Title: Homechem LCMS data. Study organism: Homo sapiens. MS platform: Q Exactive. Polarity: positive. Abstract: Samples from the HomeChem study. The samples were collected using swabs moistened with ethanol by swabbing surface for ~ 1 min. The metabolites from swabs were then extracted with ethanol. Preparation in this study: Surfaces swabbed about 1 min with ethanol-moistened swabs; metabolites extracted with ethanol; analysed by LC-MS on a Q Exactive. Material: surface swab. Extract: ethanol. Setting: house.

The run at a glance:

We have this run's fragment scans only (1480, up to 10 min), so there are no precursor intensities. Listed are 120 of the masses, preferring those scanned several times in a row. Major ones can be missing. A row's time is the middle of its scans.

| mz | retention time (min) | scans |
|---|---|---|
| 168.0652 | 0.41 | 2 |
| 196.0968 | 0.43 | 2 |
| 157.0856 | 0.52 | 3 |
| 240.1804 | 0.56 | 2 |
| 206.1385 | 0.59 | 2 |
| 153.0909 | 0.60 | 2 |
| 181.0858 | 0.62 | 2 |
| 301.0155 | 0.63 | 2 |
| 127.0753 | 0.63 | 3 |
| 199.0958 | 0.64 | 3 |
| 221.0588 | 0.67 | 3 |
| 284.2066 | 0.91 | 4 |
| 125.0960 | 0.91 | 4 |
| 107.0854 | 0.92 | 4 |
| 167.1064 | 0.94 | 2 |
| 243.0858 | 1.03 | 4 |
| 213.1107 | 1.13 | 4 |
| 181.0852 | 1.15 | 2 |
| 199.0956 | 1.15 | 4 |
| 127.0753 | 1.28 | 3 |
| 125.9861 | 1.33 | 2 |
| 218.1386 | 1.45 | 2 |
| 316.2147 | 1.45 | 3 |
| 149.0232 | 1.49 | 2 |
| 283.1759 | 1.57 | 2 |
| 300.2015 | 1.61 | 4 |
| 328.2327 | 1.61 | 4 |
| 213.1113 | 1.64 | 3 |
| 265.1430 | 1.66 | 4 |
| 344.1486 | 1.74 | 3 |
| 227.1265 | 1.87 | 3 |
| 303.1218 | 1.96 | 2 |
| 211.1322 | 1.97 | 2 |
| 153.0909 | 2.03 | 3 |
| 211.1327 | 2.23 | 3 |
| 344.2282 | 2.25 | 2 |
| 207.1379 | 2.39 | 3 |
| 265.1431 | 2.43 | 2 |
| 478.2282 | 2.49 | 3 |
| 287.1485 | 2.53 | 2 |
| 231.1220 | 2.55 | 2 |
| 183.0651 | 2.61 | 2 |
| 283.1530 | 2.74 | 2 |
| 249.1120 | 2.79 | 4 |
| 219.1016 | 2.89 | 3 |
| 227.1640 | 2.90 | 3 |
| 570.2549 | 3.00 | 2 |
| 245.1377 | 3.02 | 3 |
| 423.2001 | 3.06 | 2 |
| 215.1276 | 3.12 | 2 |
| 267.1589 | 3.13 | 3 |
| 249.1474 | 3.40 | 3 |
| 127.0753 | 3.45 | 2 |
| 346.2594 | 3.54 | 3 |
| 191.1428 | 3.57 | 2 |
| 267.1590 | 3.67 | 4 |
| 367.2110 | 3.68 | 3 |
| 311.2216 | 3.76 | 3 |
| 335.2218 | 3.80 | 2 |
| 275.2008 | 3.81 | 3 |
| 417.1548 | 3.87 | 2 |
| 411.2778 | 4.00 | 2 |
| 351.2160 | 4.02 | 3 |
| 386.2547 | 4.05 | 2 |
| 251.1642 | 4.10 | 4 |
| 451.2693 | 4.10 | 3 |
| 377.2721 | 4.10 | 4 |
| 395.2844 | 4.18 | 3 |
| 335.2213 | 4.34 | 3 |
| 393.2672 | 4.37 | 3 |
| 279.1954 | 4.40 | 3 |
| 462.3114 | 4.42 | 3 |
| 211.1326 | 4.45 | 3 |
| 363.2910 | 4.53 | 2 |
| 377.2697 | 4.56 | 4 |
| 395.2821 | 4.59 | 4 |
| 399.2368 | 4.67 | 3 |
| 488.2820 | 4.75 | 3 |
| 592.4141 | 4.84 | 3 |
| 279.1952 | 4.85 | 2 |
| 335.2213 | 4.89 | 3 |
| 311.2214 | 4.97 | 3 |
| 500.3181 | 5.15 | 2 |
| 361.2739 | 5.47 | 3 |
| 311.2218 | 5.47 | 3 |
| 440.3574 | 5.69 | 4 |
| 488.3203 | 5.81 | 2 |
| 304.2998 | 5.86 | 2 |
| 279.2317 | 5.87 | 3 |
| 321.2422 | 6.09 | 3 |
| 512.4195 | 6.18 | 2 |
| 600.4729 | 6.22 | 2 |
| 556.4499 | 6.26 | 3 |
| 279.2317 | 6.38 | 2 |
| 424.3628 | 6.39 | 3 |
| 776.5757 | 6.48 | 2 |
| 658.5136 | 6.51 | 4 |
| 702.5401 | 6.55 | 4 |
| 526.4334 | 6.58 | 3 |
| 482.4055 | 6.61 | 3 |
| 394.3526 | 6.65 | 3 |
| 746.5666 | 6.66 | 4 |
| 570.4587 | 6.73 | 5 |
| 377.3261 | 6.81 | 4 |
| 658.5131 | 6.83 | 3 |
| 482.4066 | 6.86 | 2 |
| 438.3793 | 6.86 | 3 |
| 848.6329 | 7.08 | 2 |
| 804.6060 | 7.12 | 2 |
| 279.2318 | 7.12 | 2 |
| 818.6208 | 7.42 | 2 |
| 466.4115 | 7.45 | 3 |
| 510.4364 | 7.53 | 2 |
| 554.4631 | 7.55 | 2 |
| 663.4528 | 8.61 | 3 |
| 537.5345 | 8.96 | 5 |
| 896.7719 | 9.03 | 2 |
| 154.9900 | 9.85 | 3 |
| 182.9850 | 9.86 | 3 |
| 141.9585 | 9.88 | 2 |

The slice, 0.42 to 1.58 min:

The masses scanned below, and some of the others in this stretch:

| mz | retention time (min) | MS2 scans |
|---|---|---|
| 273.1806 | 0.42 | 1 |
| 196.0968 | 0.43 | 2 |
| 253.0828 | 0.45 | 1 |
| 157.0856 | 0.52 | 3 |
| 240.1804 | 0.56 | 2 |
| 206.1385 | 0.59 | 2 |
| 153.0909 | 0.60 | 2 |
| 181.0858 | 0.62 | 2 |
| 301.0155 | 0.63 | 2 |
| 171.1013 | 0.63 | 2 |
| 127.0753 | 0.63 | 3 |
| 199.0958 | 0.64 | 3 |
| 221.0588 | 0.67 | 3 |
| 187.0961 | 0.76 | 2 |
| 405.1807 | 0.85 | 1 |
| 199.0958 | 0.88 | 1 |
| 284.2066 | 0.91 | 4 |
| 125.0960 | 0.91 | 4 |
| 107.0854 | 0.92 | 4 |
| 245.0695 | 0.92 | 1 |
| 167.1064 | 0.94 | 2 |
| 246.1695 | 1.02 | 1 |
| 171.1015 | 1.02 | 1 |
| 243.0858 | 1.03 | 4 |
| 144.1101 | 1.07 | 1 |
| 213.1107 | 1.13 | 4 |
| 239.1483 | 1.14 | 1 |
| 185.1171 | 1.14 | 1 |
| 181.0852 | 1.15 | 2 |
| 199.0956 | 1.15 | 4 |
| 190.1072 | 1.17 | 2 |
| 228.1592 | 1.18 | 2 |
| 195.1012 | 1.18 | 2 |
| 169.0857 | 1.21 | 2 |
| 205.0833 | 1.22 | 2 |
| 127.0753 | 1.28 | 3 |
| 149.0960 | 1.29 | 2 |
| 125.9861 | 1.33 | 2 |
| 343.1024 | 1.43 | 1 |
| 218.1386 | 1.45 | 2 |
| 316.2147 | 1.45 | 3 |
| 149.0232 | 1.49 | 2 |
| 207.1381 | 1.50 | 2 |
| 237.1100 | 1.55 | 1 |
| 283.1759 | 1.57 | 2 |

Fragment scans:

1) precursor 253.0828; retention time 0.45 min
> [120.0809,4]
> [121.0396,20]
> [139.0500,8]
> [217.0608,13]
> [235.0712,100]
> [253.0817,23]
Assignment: C11H13N2O5+; most likely C11H12N2O5 as [M+H]+. No structure assigned. Likely class: Pyridines and derivatives.
Possible structures for C11H12N2O5 [M+H]+ (probability): O=C(O)CCCC(=O)Nc1ncccc1C(=O)O (in silico) (0.15); none of these (0.85)
Fragment ions: 253.0817 = C11H13N2O5+ (precursor); 235.0712 = C11H11N2O4+ (H2O lost); 217.0608 = C11H9N2O3+ (2 H2O lost); 139.0500 = C6H7N2O2+; 121.0396 = C6H5N2O+

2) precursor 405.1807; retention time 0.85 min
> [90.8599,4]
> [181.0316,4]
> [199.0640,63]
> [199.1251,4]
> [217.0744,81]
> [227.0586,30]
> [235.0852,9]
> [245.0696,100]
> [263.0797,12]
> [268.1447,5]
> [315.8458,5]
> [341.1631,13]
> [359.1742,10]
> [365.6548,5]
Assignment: Tentative formulas, best first: C15H35O8P2+ 0.18. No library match.

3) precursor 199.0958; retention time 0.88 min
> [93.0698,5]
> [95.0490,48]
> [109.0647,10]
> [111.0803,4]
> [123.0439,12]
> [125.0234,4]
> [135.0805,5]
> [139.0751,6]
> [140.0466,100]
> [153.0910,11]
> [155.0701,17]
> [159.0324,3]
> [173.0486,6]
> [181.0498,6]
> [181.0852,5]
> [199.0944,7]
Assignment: Best ion formula, uncertain: C10H15O4+. This scan alone may not settle the call.
Fragment ions: 199.0944 = C10H15O4+ (precursor); 181.0852 = C10H13O3+ (H2O lost); 155.0701 = C8H11O3+ (C2H4O lost); 153.0910 = C9H13O2+ (CH2O2 lost); 140.0466 = C7H8O3+•; 139.0751 = C8H11O2+ (C2H4O2 lost); 135.0805 = C9H11O+ (CH2O2 + H2O lost); 125.0234 = C6H5O3+ (C4H10O lost); 123.0439 = C7H7O2+ (C3H8O2 lost); 111.0803 = C7H11O+ (C3H4O3 lost); 109.0647 = C7H9O+ (C3H6O3 lost); 95.0490 = C6H7O+; 93.0698 = C7H9+

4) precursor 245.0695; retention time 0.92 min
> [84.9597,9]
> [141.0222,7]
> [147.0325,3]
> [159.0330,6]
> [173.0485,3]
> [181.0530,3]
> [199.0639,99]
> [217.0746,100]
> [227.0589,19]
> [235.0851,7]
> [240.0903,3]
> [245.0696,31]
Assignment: Likely metal adduct ion.

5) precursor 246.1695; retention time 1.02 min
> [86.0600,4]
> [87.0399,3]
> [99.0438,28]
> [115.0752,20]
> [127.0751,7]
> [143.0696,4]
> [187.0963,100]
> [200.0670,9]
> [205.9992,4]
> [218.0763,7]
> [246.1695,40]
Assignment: C12H24NO4+; most likely C12H24NO4 as [M]+. No structure assigned.
Fragment ions: 246.1695 = C12H24NO4+ (precursor); 187.0963 = C9H15O4+ (C3H9N lost); 127.0751 = C7H11O2+; 115.0752 = C6H11O2+; 99.0438 = C5H7O2+; 86.0600 = C4H8NO+

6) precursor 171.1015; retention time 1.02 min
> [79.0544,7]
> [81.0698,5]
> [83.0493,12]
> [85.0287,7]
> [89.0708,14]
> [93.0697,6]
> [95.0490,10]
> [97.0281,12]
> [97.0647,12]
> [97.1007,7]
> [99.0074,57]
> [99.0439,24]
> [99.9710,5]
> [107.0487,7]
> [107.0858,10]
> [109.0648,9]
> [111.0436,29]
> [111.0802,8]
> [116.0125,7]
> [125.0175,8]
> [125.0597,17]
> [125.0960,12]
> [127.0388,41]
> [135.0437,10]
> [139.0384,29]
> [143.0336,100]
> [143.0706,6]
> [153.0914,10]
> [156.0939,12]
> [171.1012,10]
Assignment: C9H15O3+; most likely C9H14O3 as [M+H]+. No structure assigned.
Possible structures for C9H14O3 [M+H]+ (probability): 4-hydroxybut-2-enyl 2-methylbut-2-enoate, CC=C(C)C(=O)OCC=CCO (0.16); 4-hydroxybut-2-enyl 3-methylbut-2-enoate, CC(C)=CC(=O)OCC=CCO (0.07); 2-(Diethoxymethyl)furan, CCOC(OCC)c1ccco1 (0.04); none of these (0.73)
Fragment ions: 171.1012 = C9H15O3+ (precursor); 153.0914 = C9H13O2+ (H2O lost); 143.0706 = C7H11O3+ (C2H4 lost); 127.0388 = C6H7O3+ (C3H8 lost); 125.0960 = C8H13O+ (CH2O2 lost); 125.0597 = C7H9O2+ (C2H6O lost); 111.0802 = C7H11O+ (C2H4O2 lost); 111.0436 = C6H7O2+ (C3H8O lost); 109.0648 = C7H9O+ (C2H6O2 lost); 107.0858 = C8H11+ (CH2O2 + H2O lost); 107.0487 = C7H7O+; 99.0439 = C5H7O2+ (C4H8O lost); 99.0074 = C4H3O3+ (C5H12 lost); 97.1007 = C7H13+ (C2H2O3 lost); 97.0647 = C6H9O+ (C3H6O2 lost); 97.0281 = C5H5O2+ (C4H10O lost); 95.0490 = C6H7O+ (C3H8O2 lost); 93.0697 = C7H9+ (C2H6O3 lost); 85.0287 = C4H5O2+ (C5H10O lost); 83.0493 = C5H7O+ (C4H8O2 lost); 81.0698 = C6H9+ (C3H6O3 lost); 79.0544 = C6H7+ (C3H8O3 lost)

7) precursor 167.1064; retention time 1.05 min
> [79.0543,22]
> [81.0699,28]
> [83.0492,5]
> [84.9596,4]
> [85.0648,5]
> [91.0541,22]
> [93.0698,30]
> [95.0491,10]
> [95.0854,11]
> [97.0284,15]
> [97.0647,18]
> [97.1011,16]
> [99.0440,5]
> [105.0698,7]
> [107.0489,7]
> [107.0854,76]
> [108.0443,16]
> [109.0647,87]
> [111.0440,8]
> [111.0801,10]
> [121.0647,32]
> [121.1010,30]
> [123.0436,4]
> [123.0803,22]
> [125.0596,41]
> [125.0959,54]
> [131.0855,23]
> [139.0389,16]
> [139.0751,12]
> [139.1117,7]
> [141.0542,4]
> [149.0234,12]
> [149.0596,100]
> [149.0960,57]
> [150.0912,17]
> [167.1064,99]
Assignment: The ion is C10H15O2+.
Fragment ions: 167.1064 = C10H15O2+ (precursor); 149.0960 = C10H13O+ (H2O lost); 139.1117 = C9H15O+ (CO lost); 139.0751 = C8H11O2+ (C2H4 lost); 131.0855 = C10H11+ (2 H2O lost); 125.0959 = C8H13O+ (C2H2O lost); 125.0596 = C7H9O2+ (C3H6 lost); 123.0803 = C8H11O+ (C2H4O lost); 123.0436 = C7H7O2+ (C3H8 lost); 121.1010 = C9H13+ (CH2O2 lost); 121.0647 = C8H9O+ (C2H6O lost); 111.0801 = C7H11O+ (C3H4O lost); 111.0440 = C6H7O2+ (C4H8 lost); 109.0647 = C7H9O+ (C3H6O lost); 107.0854 = C8H11+ (C2H4O2 lost); 107.0489 = C7H7O+ (C3H8O lost); 105.0698 = C8H9+ (C2H6O2 lost); 99.0440 = C5H7O2+ (C5H8 lost); 97.1011 = C7H13+ (C3H2O2 lost); 97.0647 = C6H9O+ (C4H6O lost); 97.0284 = C5H5O2+ (C5H10 lost); 95.0854 = C7H11+ (C3H4O2 lost); 95.0491 = C6H7O+ (C4H8O lost); 93.0698 = C7H9+ (C3H6O2 lost); 91.0541 = C7H7+ (C3H8O2 lost); 85.0648 = C5H9O+ (C5H6O lost); 83.0492 = C5H7O+ (C5H8O lost); 81.0699 = C6H9+ (C4H6O2 lost); 79.0543 = C6H7+ (C4H8O2 lost)

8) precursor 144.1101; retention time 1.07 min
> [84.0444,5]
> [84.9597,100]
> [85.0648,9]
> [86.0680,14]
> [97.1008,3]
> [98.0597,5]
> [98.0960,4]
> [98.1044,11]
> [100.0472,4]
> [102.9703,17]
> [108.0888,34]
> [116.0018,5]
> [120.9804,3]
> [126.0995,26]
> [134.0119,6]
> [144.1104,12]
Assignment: The ion is C8H15O2+. The selected precursor is its M+1 isotope peak.

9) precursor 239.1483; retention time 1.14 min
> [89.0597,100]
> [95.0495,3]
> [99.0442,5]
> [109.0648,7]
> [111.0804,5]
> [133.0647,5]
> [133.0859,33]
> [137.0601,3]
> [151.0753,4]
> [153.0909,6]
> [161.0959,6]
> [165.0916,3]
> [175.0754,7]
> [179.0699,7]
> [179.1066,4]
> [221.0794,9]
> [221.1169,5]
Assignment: [M+H]+ of C10H22O6; best candidate, uncertain: pentaethylene glycol, OCCOCCOCCOCCOCCO.
Possible structures for C10H22O6 [M+H]+ (probability): pentaethylene glycol, OCCOCCOCCOCCOCCO (0.52); none of these (0.48)
Fragment ions: 153.0909 = C9H13O2+; 133.0859 = C6H13O3+; 111.0804 = C7H11O+; 109.0648 = C7H9O+; 99.0442 = C5H7O2+; 89.0597 = C4H9O2+

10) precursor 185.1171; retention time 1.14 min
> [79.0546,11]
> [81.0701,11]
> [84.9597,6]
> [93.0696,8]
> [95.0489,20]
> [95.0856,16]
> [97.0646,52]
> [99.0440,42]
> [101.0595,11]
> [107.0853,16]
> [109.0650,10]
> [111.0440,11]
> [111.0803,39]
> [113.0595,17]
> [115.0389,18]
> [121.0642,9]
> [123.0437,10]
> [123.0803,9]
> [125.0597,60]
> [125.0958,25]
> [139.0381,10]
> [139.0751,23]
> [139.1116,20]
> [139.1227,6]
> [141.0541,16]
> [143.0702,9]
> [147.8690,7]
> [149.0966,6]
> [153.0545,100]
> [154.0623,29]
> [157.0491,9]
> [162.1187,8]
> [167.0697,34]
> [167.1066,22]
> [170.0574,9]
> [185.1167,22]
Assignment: C10H17O3+; most likely C10H16O3 as [M+H]+. No structure assigned.
Fragment ions: 185.1167 = C10H17O3+ (precursor); 167.1066 = C10H15O2+ (H2O lost); 149.0966 = C10H13O+ (2 H2O lost); 143.0702 = C7H11O3+ (C3H6 lost); 141.0541 = C7H9O3+ (C3H8 lost); 139.1116 = C9H15O+ (CH2O2 lost); 139.0751 = C8H11O2+ (C2H6O lost); 125.0958 = C8H13O+ (C2H4O2 lost); 125.0597 = C7H9O2+ (C3H8O lost); 123.0803 = C8H11O+ (C2H6O2 lost); 123.0437 = C7H7O2+; 121.0642 = C8H9O+; 115.0389 = C5H7O3+ (C5H10 lost); 113.0595 = C6H9O2+ (C4H8O lost); 111.0803 = C7H11O+ (C3H6O2 lost); 111.0440 = C6H7O2+ (C4H10O lost); 109.0650 = C7H9O+ (C3H8O2 lost); 107.0853 = C8H11+ (C2H6O3 lost); 101.0595 = C5H9O2+ (C5H8O lost); 99.0440 = C5H7O2+ (C5H10O lost); 97.0646 = C6H9O+ (C4H8O2 lost); 95.0856 = C7H11+ (C3H6O3 lost); 95.0489 = C6H7O+ (C4H10O2 lost); 93.0696 = C7H9+ (C3H8O3 lost); 81.0701 = C6H9+; 79.0546 = C6H7+

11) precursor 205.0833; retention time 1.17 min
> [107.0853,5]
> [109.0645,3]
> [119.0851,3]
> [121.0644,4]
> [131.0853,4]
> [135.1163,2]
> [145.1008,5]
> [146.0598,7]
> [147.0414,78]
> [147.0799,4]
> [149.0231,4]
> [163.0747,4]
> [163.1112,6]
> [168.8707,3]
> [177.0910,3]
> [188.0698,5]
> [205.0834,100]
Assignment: Best ion formula, uncertain: C10H14NaO3+.
Possible structures for C10H14O3 [M+Na]+ (probability): 2,2,6-trimethyl-7,7a-dihydro-3aH-1,3-benzodioxol-4-one, CC1=CC(=O)C2OC(C)(C)OC2C1 (0.09); 2,2-dimethyl-4,4a,8,8a-tetrahydro-1,3-benzodioxin-5-one, CC1(C)OCC2C(=O)C=CCC2O1 (0.07); 5-[(4S)-2,2-dimethyl-1,3-dioxolan-4-yl]penta-2,4-dienal, CC1(C)OCC(C=CC=CC=O)O1 (0.06); 2,2,3a-trimethyl-4,7a-dihydro-1,3-benzodioxol-5-one, CC1(C)OC2C=CC(=O)CC2(C)O1 (0.04); 2,2,7a-trimethyl-3a,4-dihydro-1,3-benzodioxol-5-one, CC1(C)OC2CC(=O)C=CC2(C)O1 (0.03); none of these (0.71)
Fragment ions: 205.0834 = C10H14NaO3+ (precursor); 163.0747 = C10H11O2+; 147.0799 = C10H11O+; 147.0414 = C7H8NaO2+ (C3H6O lost); 131.0853 = C10H11+; 121.0644 = C8H9O+ (C2H5NaO2 lost); 109.0645 = C7H9O+ (C3H5NaO2 lost); 107.0853 = C8H11+ (C2H3NaO3 lost)

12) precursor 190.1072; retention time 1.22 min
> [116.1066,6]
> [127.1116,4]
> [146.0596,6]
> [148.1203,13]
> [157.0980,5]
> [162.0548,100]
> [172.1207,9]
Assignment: Best ion formula, uncertain: C8H16NO4+. This scan alone may not settle the call.

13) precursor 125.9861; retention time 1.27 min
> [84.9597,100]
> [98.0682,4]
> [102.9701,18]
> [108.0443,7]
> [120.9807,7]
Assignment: Reads as calcium adduct ion (CaC3H4NO2+).

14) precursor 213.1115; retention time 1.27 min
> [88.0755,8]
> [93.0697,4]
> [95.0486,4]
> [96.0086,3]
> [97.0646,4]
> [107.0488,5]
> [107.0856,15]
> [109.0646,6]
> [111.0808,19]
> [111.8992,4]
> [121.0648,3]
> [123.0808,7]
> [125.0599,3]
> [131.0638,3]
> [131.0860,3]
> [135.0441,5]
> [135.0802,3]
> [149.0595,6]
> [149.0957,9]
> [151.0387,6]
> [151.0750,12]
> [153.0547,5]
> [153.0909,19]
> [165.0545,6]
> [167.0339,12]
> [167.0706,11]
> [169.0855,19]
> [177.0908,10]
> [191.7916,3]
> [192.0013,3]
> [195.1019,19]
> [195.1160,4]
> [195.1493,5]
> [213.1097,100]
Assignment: Precursor loses H2O to 195.1019, 2 H2O to 177.0908, C2H6O to 167.0706, C2H4O2 to 153.0909. By mass alone: 167.0706 C9H11O3+, 153.0547 C8H9O3+, 149.0957 C10H13O+, 135.0802 C9H11O+, 125.0599 C7H9O2+, 123.0808 C8H11O+, 121.0648 C8H9O+, 111.0808 C7H11O+, 109.0646 C7H9O+, 107.0856 C8H11+, 107.0488 C7H7O+, 97.0646 C6H9O+, 93.0697 C7H9+, 88.0755 C4H10NO+. Formula: undetermined. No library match.

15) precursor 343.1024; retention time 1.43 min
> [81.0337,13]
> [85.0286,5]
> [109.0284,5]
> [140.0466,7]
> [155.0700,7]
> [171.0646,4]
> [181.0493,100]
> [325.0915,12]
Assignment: [M+H-H2O]+ of C15H20O10; a weak lead is COc1cc(C(=O)OCC2OC(O)C(O)C(O)C2O)cc(OC)c1O or something close to it. Likely class: Tannins.
Fragment ions: 325.0915 = C15H17O8+ (H2O lost); 181.0493 = C9H9O4+; 171.0646 = C8H11O4+; 155.0700 = C8H11O3+; 109.0284 = C6H5O2+; 85.0286 = C4H5O2+; 81.0337 = C5H5O+

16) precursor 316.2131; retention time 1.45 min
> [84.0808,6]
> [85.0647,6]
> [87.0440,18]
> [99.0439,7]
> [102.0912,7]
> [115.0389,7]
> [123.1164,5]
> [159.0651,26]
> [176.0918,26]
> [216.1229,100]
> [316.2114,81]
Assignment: [M+H]+ of C16H29NO5; best candidate, uncertain: COC(=O)CCC(=O)OCCN1C(C)(C)CC(O)CC1(C)C.
Possible structures for C16H29NO5 [M+H]+ (probability): COC(=O)CCC(=O)OCCN1C(C)(C)CC(O)CC1(C)C (0.65); C=C(CC(=O)OC)OOCCN1C(C)(C)CC(O)CC1(C)C (0.06); COC(=O)CCC(=O)OCCN1C(C)(C)CCC(O)C1(C)C (0.03); none of these (0.26)
Fragment ions: 316.2114 = C16H30NO5+ (precursor); 216.1229 = C10H18NO4+; 176.0918 = C7H14NO4+; 159.0651 = C7H11O4+; 123.1164 = C9H15+; 115.0389 = C5H7O3+; 102.0912 = C5H12NO+; 99.0439 = C5H7O2+; 87.0440 = C4H7O2+; 85.0647 = C5H9O+; 84.0808 = C5H10N+

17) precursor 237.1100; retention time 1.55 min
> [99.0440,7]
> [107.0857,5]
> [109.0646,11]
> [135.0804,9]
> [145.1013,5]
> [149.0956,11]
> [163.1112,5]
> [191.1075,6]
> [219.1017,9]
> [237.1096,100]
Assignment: Best ion formula, uncertain: C11H18NaO4+. Another ion of the same compound would help confirm this.
Fragment ions: 237.1096 = C11H18NaO4+ (precursor); 163.1112 = C11H15O+; 149.0956 = C10H13O+; 145.1013 = C11H13+; 135.0804 = C9H11O+; 109.0646 = C7H9O+; 107.0857 = C8H11+; 99.0440 = C5H7O2+

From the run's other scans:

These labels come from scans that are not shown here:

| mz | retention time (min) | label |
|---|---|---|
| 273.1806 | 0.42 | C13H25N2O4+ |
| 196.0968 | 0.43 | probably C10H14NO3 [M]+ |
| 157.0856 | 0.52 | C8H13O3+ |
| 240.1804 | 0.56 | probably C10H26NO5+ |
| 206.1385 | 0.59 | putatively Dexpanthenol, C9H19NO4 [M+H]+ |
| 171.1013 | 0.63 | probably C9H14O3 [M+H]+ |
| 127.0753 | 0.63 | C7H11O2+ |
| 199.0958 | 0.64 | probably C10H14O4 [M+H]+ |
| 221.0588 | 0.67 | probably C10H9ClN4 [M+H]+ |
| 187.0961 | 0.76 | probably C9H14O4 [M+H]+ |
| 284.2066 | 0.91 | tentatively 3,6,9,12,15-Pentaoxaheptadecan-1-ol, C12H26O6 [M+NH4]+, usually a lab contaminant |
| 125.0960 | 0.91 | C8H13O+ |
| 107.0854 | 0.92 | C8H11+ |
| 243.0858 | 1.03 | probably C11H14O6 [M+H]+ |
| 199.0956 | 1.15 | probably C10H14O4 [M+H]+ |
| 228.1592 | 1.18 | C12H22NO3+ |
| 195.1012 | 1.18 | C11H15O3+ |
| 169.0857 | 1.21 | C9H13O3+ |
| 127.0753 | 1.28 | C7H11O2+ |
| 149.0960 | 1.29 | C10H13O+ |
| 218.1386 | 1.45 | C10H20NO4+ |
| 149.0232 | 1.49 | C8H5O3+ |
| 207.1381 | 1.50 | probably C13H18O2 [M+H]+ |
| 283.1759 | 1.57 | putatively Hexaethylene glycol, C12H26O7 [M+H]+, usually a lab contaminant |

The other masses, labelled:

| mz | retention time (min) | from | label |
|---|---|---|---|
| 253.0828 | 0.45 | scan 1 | probably C11H12N2O5 [M+H]+ |
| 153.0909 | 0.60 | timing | probably [M+H-H2O]+ of the molecule that gives 171.1013 (C9H14O3) |
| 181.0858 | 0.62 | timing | probably [M+H-H2O]+ of the molecule that gives 199.0958 (C10H14O4) |
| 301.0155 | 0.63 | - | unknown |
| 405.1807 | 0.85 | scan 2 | unknown |
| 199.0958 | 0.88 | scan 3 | tentatively C10H15O4+ |
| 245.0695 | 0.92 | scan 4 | probably a metal adduct ion |
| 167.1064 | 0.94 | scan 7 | C10H15O2+ |
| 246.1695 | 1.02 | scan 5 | probably C12H24NO4 [M]+ |
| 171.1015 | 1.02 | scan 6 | probably C9H14O3 [M+H]+ |
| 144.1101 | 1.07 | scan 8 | perhaps an isotope peak of C8H15O2+ |
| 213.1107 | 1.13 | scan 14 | unknown |
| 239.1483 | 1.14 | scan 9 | tentatively pentaethylene glycol, C10H22O6 [M+H]+, usually a lab contaminant |
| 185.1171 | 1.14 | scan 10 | probably C10H16O3 [M+H]+ |
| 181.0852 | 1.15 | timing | probably [M+H-H2O]+ of the molecule that gives 199.0956 (C10H14O4) |
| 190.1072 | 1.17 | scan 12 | tentatively C8H16NO4+ |
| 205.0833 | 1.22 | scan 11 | tentatively C10H14NaO3+ |
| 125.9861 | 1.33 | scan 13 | probably a calcium adduct ion |
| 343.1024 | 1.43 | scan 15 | tentatively COc1cc(C(=O)OCC2OC(O)C(O)C(O)C2O)cc(OC)c1O or an isomer, C15H20O10 [M+H-H2O]+ |
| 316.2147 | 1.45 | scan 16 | tentatively COC(=O)CCC(=O)OCCN1C(C)(C)CC(O)CC1(C)C, C16H29NO5 [M+H]+, usually a lab contaminant |
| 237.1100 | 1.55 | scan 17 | tentatively C11H18NaO4+ |

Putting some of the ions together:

- At 0.63 min, 2 masses probably come from one molecule, C9H14O3: 171.1013 [M+H]+ and 153.0909 [M+H-H2O]+.
- At 0.64 min, 2 masses probably come from one molecule, C10H14O4: 199.0958 [M+H]+ and 181.0858 [M+H-H2O]+.
- At 1.15 min, 2 masses probably come from one molecule, C10H14O4: 199.0956 [M+H]+ and 181.0852 [M+H-H2O]+.